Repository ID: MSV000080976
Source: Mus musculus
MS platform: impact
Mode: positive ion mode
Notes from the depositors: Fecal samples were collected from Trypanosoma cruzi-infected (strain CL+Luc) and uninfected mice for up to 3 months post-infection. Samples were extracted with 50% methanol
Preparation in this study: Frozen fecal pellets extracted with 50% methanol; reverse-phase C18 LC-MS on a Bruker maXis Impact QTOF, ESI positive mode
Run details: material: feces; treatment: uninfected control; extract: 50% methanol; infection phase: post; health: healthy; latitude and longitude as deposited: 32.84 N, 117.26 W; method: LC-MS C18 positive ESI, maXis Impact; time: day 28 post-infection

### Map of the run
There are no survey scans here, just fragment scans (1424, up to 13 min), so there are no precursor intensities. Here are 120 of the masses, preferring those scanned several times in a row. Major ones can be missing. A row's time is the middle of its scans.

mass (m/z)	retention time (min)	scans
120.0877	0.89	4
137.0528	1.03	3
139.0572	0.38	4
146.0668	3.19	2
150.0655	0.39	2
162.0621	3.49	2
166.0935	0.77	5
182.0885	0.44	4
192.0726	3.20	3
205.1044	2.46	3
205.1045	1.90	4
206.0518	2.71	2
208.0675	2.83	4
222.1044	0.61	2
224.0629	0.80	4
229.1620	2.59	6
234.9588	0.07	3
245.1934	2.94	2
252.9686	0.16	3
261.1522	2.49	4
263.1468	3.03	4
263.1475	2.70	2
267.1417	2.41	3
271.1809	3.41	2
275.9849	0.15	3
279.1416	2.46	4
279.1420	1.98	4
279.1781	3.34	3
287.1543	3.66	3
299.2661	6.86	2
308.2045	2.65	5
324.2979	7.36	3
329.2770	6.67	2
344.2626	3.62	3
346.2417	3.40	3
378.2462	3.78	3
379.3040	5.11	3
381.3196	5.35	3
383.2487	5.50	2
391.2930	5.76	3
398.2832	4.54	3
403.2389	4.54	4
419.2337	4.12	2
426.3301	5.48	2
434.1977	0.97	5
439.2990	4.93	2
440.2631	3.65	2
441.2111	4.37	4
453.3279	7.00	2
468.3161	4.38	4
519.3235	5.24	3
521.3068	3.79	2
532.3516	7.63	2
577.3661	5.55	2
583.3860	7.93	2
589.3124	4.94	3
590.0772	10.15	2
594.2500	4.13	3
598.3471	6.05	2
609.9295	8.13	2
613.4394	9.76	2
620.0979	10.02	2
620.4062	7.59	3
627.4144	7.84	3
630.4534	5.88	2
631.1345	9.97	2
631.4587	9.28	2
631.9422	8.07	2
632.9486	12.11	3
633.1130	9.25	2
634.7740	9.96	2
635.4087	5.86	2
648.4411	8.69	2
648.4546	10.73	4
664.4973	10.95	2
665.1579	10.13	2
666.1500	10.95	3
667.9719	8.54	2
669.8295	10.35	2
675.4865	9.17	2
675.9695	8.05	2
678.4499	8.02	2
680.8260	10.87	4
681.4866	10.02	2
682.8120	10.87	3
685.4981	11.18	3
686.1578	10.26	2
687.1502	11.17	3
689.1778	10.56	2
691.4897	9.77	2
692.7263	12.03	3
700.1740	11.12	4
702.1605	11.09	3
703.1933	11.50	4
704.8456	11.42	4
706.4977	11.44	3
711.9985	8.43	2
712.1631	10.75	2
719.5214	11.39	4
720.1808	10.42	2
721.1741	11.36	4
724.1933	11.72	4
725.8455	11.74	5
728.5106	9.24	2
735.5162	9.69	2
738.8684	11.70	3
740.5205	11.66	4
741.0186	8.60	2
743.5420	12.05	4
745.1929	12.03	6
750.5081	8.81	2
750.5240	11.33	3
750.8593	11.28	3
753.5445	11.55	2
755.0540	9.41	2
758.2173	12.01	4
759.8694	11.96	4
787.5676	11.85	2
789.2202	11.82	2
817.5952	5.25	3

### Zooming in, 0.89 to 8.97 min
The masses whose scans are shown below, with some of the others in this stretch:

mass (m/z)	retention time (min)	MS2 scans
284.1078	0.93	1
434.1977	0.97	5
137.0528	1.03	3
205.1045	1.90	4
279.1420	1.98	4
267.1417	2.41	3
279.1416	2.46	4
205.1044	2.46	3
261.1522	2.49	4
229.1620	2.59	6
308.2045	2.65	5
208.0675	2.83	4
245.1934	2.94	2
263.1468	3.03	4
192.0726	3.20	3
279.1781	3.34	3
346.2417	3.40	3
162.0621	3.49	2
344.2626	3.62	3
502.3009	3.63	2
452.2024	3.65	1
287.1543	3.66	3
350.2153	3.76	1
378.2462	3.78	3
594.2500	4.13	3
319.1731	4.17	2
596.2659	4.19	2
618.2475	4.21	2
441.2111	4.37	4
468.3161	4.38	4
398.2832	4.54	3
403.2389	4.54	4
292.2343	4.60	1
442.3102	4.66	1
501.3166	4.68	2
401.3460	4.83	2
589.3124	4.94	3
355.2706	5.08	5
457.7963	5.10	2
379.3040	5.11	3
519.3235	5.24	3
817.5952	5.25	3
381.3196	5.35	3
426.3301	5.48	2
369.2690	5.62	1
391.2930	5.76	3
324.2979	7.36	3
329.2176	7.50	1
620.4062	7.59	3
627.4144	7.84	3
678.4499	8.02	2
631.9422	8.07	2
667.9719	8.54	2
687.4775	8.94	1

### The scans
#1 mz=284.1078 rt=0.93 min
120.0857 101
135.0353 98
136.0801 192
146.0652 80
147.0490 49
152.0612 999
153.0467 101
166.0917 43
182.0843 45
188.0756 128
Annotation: Formula candidates: C12H18N3O3S+ 0.43. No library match.

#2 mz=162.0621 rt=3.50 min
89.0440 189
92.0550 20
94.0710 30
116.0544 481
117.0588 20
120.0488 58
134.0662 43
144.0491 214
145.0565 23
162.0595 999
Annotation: Ion C6H12NO2S+, likely [M+H]+ of C6H11NO2S; structure open.
Peaks: 89.0440 C4H9S+ loss of C2H3NO2; 116.0544 C5H10NS+ loss of CH2O2; 120.0488 C4H10NOS+ loss of C2H2O; 144.0491 C6H10NOS+ loss of H2O; 162.0595 C6H12NO2S+ precursor

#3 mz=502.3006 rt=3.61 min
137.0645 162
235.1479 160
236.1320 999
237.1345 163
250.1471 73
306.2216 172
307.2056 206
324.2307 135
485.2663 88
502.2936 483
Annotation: Formula candidates: C29H44NO4S+ 0.23. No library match.

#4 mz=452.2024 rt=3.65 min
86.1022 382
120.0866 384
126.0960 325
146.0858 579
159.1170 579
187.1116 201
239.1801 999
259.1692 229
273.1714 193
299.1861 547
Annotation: Formula candidates: C25H30N3O3S+ 0.15. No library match.

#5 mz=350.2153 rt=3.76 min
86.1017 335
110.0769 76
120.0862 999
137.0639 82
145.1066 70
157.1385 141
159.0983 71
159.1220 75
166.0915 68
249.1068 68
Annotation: Best ion formula, uncertain: C20H32NO2S+. A better scan would help confirm this.
Peaks: 120.0862 C5H14NS+; 137.0639 C5H13O2S+; 145.1066 C8H17S+; 159.1220 C9H19S+; 166.0915 C6H16NO2S+

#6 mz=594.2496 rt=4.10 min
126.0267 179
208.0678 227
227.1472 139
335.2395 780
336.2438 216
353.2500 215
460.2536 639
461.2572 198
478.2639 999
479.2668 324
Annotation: Ion C26H44NO10S2+, likely [M+H]+ of C26H43NO10S2; structure open. Class: Steroids and steroid derivatives.
Peaks: 227.1472 C13H23OS+

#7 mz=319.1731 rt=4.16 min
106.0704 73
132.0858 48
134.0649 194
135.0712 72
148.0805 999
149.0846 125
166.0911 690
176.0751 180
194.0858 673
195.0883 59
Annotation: Formula candidates: C14H27N2O4S+ 0.18. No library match.

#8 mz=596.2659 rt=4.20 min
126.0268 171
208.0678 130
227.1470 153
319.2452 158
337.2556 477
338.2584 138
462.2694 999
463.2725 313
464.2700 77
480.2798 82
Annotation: [M+H]+ of C26H45NO10S2; a weak lead is 3-Sulfocholyltaurine, CC(CCC(=O)NCCS(=O)(=O)O)C1CCC2C3C(O)CC4CC(OS(=O)(=O)O)CCC4(C)C3CC(O)C12C or something close to it. Class: Steroids and steroid derivatives.
Structure candidates for C26H45NO10S2 [M+H]+, most likely first: 40% 3-Sulfocholyltaurine, CC(CCC(=O)NCCS(=O)(=O)O)C1CCC2C3C(O)CC4CC(OS(=O)(=O)O)CCC4(C)C3CC(O)C12C; 13% CC(CCC(=O)NCCS(=O)(=O)O)C1CCC2C3C(OS(=O)(=O)O)CC4CC(O)CCC4(C)C3CC(O)C12C; 6% CC(CCC(=O)NCCS(=O)(=O)O)C1CCC2C3C(OS(=O)(=O)O)C(O)C4CC(O)CCC4(C)C3CCC12C; 41% something else
Peaks: 227.1470 C13H23OS+

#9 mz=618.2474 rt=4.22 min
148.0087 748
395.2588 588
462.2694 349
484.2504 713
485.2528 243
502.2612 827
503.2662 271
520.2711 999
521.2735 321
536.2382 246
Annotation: Elutes with scan 8, and together they fit one molecule, C26H45NO10S2, as [M+H]+ there and [M+Na]+ here. Going by this scan only: Best ion formula, uncertain: C26H46NNaO10PS+.
Structure candidates for C26H46NO10PS [M+Na]+, most likely first: 17% CC(CCC(=O)NCCS(=O)(=O)O)C1CCC2C3C(O)CC4CC(OP(=O)(O)O)CCC4(C)C3CC(O)C12C; 83% something else

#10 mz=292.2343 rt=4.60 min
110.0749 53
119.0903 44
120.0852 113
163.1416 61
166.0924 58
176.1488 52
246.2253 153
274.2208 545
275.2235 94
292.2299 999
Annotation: Formula candidates: C15H34NO2S+ 0.27. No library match.

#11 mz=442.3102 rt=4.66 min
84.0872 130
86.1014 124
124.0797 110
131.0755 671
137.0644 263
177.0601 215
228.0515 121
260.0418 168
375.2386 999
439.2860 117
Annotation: No confident formula. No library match.

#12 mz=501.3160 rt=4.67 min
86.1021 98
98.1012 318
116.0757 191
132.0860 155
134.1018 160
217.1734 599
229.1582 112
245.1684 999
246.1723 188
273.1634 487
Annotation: Formula candidates: C29H45N2O3S+ 0.10. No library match.

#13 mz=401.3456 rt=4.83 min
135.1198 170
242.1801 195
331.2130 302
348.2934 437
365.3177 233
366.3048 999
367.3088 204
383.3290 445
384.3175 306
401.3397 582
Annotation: Mass differences fit NH3 to 384.3175. No confident formula. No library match.

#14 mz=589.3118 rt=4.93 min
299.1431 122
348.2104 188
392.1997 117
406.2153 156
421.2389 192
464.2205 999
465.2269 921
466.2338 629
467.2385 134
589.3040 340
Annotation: Formula candidates: C26H45N4O11+ 0.19. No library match.

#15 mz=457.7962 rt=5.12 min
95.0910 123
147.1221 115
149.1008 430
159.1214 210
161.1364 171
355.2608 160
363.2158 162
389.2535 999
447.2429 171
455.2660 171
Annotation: No confident formula. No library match.

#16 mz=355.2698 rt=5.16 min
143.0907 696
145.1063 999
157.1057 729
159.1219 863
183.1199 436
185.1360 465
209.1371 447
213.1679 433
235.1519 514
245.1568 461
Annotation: Formula candidates: C21H39O2S+ 0.38. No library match.

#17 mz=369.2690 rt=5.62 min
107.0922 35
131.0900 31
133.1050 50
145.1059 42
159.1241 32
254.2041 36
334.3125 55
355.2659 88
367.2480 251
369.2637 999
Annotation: Best ion formula, uncertain: C21H37O5+. A better scan would help confirm this.

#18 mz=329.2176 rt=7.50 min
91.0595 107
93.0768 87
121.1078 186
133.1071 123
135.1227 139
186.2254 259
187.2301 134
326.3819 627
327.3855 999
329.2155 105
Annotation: No confident formula. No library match.

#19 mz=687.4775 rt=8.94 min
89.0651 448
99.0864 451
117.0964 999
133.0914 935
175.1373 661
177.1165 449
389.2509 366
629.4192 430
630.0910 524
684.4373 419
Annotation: Best ion formula, uncertain: C39H68NaO8+. This spectrum alone may not be enough to confirm it. Some main peaks are unassigned, so the spectrum may be mixed.

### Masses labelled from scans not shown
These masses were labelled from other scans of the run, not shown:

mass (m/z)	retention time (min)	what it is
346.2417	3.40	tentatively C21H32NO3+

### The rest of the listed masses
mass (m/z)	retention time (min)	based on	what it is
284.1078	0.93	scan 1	not assigned
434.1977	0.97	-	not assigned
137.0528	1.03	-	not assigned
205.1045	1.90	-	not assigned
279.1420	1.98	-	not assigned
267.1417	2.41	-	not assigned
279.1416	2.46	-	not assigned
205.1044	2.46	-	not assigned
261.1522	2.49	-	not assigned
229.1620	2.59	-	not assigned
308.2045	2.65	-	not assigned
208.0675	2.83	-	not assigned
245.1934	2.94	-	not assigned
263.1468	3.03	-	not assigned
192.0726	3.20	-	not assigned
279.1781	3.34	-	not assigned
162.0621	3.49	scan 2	probably C6H11NO2S [M+H]+
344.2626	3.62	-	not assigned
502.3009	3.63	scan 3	not assigned
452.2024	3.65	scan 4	not assigned
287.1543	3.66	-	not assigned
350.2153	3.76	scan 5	tentatively C20H32NO2S+
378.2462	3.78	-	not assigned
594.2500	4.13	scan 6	probably C26H43NO10S2 [M+H]+
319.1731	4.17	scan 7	not assigned
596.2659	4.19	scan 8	tentatively 3-Sulfocholyltaurine or an isomer, C26H45NO10S2 [M+H]+
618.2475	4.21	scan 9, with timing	tentatively C26H46NNaO10PS+, though it may just be [M+Na]+ of the molecule that gives 596.2659 (tentatively 3-Sulfocholyltaurine or an isomer)
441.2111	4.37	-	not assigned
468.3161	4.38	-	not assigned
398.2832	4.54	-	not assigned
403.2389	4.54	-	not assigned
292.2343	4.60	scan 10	not assigned
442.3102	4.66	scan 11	not assigned
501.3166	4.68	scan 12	not assigned
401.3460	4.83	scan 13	not assigned
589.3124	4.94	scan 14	not assigned
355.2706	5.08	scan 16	not assigned
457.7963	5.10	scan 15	not assigned
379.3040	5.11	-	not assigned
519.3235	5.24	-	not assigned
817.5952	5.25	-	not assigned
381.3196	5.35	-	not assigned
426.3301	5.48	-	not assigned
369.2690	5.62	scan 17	tentatively C21H37O5+
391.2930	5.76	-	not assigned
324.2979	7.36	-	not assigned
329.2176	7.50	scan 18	not assigned
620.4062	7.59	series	probably an ethoxylated polymer, one of a series with steps of C2H4O
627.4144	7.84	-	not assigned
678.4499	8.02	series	probably an ethoxylated polymer, one of a series with steps of C2H4O
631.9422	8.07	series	probably an ethoxylated polymer, one of a series with steps of C2H4O
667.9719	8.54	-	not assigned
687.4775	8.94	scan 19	tentatively C39H68NaO8+ (the spectrum may be mixed), in a PEG-type series, so probably a contaminant